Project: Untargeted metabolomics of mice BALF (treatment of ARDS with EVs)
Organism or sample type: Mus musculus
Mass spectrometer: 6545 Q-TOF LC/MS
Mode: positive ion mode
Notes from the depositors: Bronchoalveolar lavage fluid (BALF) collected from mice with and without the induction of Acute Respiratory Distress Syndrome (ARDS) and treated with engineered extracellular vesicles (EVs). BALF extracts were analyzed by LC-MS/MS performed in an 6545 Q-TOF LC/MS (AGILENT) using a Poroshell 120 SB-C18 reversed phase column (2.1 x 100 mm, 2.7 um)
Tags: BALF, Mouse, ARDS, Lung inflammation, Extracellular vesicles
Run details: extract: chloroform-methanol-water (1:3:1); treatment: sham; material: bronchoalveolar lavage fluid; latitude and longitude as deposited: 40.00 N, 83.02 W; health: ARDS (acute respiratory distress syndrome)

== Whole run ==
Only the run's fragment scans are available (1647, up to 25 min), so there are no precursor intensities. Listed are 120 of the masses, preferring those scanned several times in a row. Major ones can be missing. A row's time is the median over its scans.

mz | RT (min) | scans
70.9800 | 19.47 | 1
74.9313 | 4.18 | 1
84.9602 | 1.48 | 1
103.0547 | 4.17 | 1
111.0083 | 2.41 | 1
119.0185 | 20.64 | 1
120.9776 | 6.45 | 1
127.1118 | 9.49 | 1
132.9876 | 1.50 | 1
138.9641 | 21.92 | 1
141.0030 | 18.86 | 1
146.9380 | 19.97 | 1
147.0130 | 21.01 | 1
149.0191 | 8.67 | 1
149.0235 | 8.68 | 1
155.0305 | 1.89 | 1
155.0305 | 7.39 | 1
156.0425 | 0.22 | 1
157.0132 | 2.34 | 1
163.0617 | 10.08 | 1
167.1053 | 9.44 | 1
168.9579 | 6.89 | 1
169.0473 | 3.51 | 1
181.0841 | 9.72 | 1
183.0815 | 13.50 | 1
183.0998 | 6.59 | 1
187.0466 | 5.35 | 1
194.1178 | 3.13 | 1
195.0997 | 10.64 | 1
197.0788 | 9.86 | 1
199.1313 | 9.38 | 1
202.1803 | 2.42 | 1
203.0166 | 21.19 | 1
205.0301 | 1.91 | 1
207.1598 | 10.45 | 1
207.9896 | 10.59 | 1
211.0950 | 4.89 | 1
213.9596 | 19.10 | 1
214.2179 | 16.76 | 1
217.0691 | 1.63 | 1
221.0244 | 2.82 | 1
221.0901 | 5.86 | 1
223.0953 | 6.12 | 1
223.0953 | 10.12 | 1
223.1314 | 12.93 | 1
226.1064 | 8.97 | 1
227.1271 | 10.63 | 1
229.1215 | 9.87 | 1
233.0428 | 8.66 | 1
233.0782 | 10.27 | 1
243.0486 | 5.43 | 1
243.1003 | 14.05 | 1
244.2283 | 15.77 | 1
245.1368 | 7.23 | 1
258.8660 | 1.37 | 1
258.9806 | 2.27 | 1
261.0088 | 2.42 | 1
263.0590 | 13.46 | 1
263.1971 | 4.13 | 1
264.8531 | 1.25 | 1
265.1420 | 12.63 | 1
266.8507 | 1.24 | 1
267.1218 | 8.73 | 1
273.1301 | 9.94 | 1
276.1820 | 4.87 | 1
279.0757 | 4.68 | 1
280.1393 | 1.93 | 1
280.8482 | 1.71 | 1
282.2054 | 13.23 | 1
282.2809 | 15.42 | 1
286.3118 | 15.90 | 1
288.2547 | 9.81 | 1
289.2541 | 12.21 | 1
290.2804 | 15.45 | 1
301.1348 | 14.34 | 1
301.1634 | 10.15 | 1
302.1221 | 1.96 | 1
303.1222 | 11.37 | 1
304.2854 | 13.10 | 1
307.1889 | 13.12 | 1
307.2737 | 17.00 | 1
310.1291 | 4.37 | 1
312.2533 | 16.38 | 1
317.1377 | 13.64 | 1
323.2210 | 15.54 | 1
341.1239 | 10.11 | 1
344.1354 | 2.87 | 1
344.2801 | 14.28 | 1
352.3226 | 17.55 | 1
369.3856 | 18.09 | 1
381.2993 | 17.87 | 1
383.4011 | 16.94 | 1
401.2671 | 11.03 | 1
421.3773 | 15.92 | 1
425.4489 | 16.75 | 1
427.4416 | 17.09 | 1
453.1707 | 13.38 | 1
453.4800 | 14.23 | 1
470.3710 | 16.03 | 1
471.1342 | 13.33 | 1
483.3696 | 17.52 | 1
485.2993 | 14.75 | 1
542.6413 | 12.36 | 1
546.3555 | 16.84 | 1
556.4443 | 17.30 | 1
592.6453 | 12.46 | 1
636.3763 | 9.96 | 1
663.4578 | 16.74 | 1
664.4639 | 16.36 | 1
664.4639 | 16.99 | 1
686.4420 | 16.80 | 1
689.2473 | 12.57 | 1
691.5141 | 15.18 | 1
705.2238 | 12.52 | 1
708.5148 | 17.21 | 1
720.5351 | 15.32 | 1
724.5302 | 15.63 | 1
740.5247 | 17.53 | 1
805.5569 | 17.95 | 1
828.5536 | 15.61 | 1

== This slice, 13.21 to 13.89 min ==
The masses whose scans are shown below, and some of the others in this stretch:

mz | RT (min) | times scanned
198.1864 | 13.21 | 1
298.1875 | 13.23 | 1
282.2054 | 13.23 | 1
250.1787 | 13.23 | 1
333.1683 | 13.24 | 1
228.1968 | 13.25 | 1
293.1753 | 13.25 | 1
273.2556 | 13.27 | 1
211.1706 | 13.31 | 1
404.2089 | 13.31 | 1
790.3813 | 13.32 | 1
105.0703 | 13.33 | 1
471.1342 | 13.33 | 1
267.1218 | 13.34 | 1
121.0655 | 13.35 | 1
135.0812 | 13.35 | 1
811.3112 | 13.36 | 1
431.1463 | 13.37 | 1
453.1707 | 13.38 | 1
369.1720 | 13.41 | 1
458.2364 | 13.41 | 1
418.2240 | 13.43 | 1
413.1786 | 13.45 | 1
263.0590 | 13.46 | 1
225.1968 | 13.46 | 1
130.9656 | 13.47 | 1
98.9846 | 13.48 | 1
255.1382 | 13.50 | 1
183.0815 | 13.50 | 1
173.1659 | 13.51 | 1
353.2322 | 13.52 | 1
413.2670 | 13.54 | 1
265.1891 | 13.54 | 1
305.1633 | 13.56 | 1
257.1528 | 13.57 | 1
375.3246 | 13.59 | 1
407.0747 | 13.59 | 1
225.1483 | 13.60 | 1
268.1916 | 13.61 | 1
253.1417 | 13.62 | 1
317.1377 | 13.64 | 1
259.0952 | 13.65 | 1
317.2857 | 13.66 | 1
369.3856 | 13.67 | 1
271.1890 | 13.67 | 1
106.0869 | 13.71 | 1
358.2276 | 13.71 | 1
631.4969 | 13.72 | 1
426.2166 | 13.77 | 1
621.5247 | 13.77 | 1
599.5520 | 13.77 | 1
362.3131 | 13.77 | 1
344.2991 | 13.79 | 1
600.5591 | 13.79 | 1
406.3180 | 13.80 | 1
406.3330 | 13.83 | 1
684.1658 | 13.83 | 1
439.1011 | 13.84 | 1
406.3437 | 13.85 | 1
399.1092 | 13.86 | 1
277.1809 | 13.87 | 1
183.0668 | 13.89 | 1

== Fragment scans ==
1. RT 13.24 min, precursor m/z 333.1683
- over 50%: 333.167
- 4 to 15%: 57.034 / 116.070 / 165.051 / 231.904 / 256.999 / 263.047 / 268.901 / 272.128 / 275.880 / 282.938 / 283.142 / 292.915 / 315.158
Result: Neutral losses: H2O to 315.158.

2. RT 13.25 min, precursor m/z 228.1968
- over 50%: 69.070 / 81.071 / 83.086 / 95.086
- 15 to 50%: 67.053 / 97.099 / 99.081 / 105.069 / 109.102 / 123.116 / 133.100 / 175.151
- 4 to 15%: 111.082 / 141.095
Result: Composition C13H26NO2+; not identified further. Class: Fatty Acyls.
Fragment ions:
  69.070 C5H9+
  81.071 C6H9+
  83.086 C6H11+
  95.086 C7H11+
  99.081 C6H11O+
  105.069 C8H9+
  109.102 C8H13+
  123.116 C9H15+

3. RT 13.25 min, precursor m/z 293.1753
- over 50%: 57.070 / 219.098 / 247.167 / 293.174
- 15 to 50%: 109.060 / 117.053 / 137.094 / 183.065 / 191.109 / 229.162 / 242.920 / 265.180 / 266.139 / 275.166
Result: Tentative composition C17H25O4+. Some main peaks are unassigned, so the spectrum may be mixed.

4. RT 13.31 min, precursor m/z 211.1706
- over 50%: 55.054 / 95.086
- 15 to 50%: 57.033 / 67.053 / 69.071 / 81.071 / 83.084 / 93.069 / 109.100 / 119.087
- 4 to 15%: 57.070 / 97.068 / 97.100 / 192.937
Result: Probably FA 13:1;O, C13H24O3, as [M+H-H2O]+.
Fragment ions:
  55.054 C4H7+
  57.033 C3H5O+
  57.070 C4H9+
  69.071 C5H9+
  81.071 C6H9+
  93.069 C7H9+
  95.086 C7H11+
  97.100 C7H13+

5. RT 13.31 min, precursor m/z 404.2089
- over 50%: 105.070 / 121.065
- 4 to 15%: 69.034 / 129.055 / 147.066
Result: Ion C22H30NO6+, likely [M+NH4]+ of C22H26O6; structure open.
Fragment ions:
  69.034 C4H5O+
  105.070 C8H9+
  121.065 C8H9O+
  129.055 C6H9O3+
  147.066 C6H11O4+
Chance of each structure for C22H26O6 [M+NH4]+:
  Cc1ccc(C2OC3COC(c4ccc(C)cc4)OC3C(C(O)CO)O2)cc1 38%
  Cc1ccc(C2OCC(C(O)C(O)C3COC(c4ccc(C)cc4)O3)O2)cc1 9%
  Cc1ccccc1C1OC2COC(c3ccccc3C)OC2C(C(O)CO)O1 4%
  Cc1ccc(C2OCC(C3OC(c4ccc(C)cc4)OC3C(O)CO)O2)cc1 3%
  none of these 46%

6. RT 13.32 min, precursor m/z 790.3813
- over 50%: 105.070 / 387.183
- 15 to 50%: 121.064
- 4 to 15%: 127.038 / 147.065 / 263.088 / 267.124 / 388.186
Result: Elutes with scan 5, and the two masses fit one molecule, C22H26O6, as [M+NH4]+ there and [2M+NH4]+ here. The ion is then C44H56NO12+.
Fragment ions:
  105.070 C8H9+
  121.064 C8H9O+
  127.038 C6H7O3+
  147.065 C6H11O4+
  267.124 C14H19O5+

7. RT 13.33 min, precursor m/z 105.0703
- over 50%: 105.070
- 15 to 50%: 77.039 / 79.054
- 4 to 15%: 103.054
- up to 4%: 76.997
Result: Composition C8H9+; not identified further.
Fragment ions:
  77.039 C6H5+ loss of C2H4
  79.054 C6H7+ loss of C2H2
  105.070 precursor

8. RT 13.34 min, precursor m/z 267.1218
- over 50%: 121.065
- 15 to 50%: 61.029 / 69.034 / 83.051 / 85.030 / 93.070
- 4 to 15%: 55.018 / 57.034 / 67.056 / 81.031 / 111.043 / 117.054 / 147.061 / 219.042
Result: Composition C14H19O5+; not identified further.
Fragment ions:
  55.018 C3H3O+
  57.034 C3H5O+
  61.029 C2H5O2+
  69.034 C4H5O+
  93.070 C7H9+
  111.043 C6H7O2+
  117.054 C5H9O3+
  121.065 C8H9O+
Chance of each structure for C14H20O6 [M+H-H2O]+:
  Cc1ccc(C2OC(CO)C(O)C(C(O)CO)O2)cc1 6%
  Cc1ccc(C2OCC(O)C(C(O)C(O)CO)O2)cc1 6%
  none of these 88%

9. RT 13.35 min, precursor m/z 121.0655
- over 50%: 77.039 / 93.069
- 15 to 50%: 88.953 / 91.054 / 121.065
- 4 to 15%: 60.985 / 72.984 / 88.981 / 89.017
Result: Tentative composition C8H9O+. A better scan would help confirm this.
Fragment ions:
  77.039 C6H5+ loss of C2H4O
  91.054 C7H7+ loss of CH2O
  93.069 C7H9+ loss of CO
  121.065 precursor

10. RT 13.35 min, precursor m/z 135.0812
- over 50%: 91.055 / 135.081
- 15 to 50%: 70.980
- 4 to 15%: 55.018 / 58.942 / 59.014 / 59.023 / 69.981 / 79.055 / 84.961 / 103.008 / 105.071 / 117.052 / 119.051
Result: Ion C9H11O+, likely [M+H]+ of C9H10O; structure open.

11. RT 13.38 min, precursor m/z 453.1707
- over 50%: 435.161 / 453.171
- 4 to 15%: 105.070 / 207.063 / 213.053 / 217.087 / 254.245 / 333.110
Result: Neutral losses: H2O to 435.161.

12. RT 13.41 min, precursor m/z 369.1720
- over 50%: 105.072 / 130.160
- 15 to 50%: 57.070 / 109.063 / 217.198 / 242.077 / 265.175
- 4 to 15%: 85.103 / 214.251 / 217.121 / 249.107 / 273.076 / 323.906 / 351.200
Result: No confident match or formula.

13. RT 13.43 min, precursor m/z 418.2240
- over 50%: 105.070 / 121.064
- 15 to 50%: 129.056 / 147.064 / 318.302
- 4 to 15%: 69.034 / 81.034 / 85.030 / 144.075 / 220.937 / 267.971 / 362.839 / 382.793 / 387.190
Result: Tentative composition C23H32NO6+. A better scan would help confirm this.
Fragment ions:
  69.034 C4H5O+
  81.034 C5H5O+
  105.070 C8H9+
  121.064 C8H9O+
  129.056 C6H9O3+

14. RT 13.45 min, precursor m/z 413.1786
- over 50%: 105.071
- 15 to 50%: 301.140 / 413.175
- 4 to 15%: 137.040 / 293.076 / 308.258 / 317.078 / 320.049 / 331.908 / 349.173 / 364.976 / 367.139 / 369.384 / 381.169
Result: Candidate ion formulas, none certain: C15H29N2O11+ 0.09.

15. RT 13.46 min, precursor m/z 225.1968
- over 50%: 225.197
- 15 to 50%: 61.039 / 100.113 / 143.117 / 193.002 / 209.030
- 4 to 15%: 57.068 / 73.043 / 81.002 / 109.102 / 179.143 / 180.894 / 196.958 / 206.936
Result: [M+H]+ of C13H24N2O; best candidate, uncertain: Dicyclohexylurea, O=C(NC1CCCCC1)NC1CCCCC1.

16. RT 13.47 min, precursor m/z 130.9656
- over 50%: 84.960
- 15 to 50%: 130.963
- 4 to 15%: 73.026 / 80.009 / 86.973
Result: Reads as inorganic or metal-containing ion. A better scan would help confirm this.

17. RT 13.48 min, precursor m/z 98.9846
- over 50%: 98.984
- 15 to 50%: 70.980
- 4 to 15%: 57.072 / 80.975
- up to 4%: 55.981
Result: Reads as inorganic or metal-containing ion. A better scan would help confirm this.

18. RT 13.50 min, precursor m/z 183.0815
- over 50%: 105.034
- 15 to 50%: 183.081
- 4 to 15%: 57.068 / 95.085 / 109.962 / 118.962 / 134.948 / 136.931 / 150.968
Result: [M+H]+ of C13H10O; a weak lead is Benzophenone, O=C(c1ccccc1)c1ccccc1 or something close to it. Class: Benzene and substituted derivatives.
Fragment ions:
  105.034 C7H5O+ loss of C6H6
  183.081 precursor
Chance of each structure for C13H10O [M+H]+:
  Benzophenone, O=C(c1ccccc1)c1ccccc1 39%
  none of these 61%

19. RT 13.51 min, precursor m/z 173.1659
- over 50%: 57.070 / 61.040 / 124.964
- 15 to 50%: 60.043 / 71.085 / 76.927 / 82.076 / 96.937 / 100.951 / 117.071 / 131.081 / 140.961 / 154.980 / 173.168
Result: Tentative composition C9H21N2O+. A better scan would help confirm this. Some main peaks are unassigned, so the spectrum may be mixed.

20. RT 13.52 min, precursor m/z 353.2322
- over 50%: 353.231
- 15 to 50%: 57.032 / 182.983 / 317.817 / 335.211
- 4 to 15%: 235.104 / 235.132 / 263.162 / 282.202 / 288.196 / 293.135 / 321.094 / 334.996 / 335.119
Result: Tentative composition C18H34NaO5+. This spectrum alone may not be enough to confirm it.

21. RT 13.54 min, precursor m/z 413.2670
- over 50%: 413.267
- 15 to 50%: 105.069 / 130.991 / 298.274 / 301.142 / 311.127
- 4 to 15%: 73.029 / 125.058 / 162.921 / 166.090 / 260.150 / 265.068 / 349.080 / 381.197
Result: Tentative composition C24H38NaO4+.

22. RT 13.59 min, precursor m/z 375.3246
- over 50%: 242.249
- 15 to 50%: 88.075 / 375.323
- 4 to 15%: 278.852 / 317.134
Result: Tentative composition C20H43N2O4+. Class: Carboxylic acids and derivatives. A better scan would help confirm this.
Fragment ions:
  88.075 C4H10NO+
  242.249 C15H32NO+
  375.323 precursor

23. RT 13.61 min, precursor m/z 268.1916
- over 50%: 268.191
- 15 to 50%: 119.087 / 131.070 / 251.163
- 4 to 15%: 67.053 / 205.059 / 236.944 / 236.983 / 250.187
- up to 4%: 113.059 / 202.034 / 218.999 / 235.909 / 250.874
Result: Composition C15H26NO3+; not identified further.
Fragment ions:
  67.053 C5H7+
  113.059 C6H9O2+
  131.070 C6H11O3+
  251.163 C15H23O3+ loss of NH3
  268.191 precursor

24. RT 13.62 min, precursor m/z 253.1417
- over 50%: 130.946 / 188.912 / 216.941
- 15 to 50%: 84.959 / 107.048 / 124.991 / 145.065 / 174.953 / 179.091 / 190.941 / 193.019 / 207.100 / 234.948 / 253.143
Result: Neutral losses: C2H6O to 207.100.

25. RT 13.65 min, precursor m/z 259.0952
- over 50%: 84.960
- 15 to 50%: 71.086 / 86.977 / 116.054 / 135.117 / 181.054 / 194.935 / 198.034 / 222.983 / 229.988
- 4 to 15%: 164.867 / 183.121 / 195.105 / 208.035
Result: No confident match or formula.

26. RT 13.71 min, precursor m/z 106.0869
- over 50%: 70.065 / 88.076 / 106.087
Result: [M+H]+ of C4H11NO2, probably Diethanolamine, OCCNCCO. Class: Organonitrogen compounds.
Fragment ions:
  70.065 C4H8N+ loss of 2 H2O
  88.076 C4H10NO+ loss of H2O
  106.087 precursor
Chance of each structure for C4H11NO2 [M+H]+:
  Diethanolamine, OCCNCCO 87%
  none of these 13%

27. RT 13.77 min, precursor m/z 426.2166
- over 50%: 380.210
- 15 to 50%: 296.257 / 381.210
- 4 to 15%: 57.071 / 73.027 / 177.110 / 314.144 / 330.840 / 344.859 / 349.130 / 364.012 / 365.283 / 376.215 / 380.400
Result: Neutral losses: CH2O2 to 380.210.

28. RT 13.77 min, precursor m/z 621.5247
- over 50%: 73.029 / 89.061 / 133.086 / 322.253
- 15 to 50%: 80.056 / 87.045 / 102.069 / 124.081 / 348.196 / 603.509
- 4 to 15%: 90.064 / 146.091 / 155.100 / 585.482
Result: Not annotated.

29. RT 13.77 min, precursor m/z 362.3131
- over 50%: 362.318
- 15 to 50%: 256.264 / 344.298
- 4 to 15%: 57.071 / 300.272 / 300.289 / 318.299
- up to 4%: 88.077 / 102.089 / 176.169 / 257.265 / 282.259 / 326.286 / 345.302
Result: No annotation.

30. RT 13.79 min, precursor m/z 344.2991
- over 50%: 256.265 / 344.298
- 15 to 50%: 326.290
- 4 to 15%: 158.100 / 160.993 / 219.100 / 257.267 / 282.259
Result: Candidate ion formulas, none certain: C20H42NOS+ 0.51. Top candidate: [M+H]+ of C20H41NOS. Assuming C20H42NOS+: fragments: 326.290 C20H40NS+, 256.265 C16H34NO+, 158.100 C8H16NS+.

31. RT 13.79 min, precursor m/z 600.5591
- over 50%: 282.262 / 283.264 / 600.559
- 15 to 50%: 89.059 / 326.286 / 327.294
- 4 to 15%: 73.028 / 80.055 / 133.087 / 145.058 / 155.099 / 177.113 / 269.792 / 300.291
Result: Tentative composition C36H74NO5+.
Fragment ions:
  73.028 C3H5O2+
  283.264 C18H35O2+
  300.291 C18H38NO2+
  326.286 C23H36N+
  327.294 C23H37N+•
  600.559 precursor

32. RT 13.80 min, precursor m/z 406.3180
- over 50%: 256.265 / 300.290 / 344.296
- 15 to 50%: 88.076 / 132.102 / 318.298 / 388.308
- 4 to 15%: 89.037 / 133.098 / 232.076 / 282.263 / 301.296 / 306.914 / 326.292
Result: Tentative composition C21H44NO6+.
Fragment ions:
  88.076 C4H10NO+
  132.102 C6H14NO2+
  256.265 C16H34NO+
  300.290 C18H38NO2+
  388.308 C21H42NO5+ loss of H2O

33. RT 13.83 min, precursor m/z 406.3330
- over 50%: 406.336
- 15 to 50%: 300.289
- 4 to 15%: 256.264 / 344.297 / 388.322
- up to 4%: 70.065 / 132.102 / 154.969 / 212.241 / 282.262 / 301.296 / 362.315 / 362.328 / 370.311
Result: Neutral losses: H2O to 388.322. Candidate ion formulas, none certain: C25H44NO3+ 0.97. Top candidate: [M+H]+ of C25H43NO3. Assuming C25H44NO3+: fragment formulas: 388.322 C25H42NO2+, 370.311 C25H40NO+, 344.297 C23H38NO+, 300.289 C18H38NO2+, 256.264 C16H34NO+, 132.102 C6H14NO2+, 70.065 C4H8N+.

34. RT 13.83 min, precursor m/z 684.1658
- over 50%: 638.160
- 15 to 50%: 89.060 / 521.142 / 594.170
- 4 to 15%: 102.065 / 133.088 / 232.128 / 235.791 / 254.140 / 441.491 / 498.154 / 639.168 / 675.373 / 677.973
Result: Neutral losses: CH2O2 to 638.160.

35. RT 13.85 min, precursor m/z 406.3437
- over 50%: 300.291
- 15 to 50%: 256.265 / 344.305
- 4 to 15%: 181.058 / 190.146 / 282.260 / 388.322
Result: Candidate ion formulas, none certain: C24H44N3O2+ 0.26.

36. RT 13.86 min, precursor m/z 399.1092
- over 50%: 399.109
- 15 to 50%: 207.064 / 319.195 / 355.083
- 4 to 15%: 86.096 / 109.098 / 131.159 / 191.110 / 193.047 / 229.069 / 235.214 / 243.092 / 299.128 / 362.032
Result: Unassigned.

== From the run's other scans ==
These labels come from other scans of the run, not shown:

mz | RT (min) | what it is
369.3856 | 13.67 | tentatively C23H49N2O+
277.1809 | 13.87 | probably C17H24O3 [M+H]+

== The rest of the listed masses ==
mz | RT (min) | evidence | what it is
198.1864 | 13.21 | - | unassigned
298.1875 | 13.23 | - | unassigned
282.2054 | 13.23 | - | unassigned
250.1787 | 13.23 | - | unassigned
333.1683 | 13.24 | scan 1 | unassigned
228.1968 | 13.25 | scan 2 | C13H26NO2+
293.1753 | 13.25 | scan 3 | tentatively C17H25O4+ (the spectrum may be mixed)
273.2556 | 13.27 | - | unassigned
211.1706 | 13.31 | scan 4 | likely FA 13:1;O, C13H24O3 [M+H-H2O]+
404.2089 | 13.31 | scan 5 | probably C22H26O6 [M+NH4]+
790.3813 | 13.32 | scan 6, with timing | probably [2M+NH4]+ of the molecule that gives 404.2089 (C22H26O6)
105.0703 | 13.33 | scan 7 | C8H9+
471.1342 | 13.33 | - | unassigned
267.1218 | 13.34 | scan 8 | C14H19O5+
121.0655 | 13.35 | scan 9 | tentatively C8H9O+
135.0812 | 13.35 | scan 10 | probably C9H10O [M+H]+
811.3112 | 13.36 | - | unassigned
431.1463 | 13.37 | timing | probably [M+2Na-H]+ of the molecule that gives 404.2089 (C22H26O6)
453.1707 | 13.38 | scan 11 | unassigned
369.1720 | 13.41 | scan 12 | unassigned
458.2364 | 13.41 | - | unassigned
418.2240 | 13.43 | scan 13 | tentatively C23H32NO6+
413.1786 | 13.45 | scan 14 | unassigned
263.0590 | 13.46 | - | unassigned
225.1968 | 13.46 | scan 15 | tentatively Dicyclohexylurea, C13H24N2O [M+H]+, usually a lab contaminant
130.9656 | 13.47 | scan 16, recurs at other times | probably an inorganic or metal-containing ion (perhaps background, or a peak's tail)
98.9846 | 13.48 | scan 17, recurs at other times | probably an inorganic or metal-containing ion (perhaps background, or a peak's tail)
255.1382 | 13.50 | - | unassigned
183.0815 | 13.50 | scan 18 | tentatively Benzophenone or an isomer, C13H10O [M+H]+, usually a lab contaminant
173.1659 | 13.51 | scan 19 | tentatively C9H21N2O+ (the spectrum may be mixed)
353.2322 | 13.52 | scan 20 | tentatively C18H34NaO5+
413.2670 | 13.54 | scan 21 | tentatively C24H38NaO4+
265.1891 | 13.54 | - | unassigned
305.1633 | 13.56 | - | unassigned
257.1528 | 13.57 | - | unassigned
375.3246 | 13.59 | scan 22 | tentatively C20H43N2O4+
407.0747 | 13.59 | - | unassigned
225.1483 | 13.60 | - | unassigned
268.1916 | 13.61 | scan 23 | C15H26NO3+
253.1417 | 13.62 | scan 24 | unassigned
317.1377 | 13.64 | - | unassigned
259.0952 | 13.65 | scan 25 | unassigned
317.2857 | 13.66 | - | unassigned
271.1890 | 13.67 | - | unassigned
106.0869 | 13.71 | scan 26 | likely Diethanolamine, C4H11NO2 [M+H]+, usually a lab contaminant
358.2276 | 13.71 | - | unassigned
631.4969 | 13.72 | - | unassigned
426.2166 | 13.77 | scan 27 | unassigned
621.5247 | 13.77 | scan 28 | unassigned
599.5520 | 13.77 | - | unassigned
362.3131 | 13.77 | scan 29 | unassigned
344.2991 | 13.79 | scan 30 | unassigned
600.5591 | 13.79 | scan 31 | tentatively C36H74NO5+
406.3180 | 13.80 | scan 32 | tentatively C21H44NO6+
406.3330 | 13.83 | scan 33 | unassigned
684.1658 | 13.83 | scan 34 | unassigned
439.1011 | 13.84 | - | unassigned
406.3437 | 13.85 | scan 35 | unassigned
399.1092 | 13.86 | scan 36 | unassigned
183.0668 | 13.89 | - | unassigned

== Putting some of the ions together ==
- At 13.31 min, 3 masses probably come from one molecule, C22H26O6: 404.2089 [M+NH4]+, 431.1463 [M+2Na-H]+ and 790.3813 [2M+NH4]+.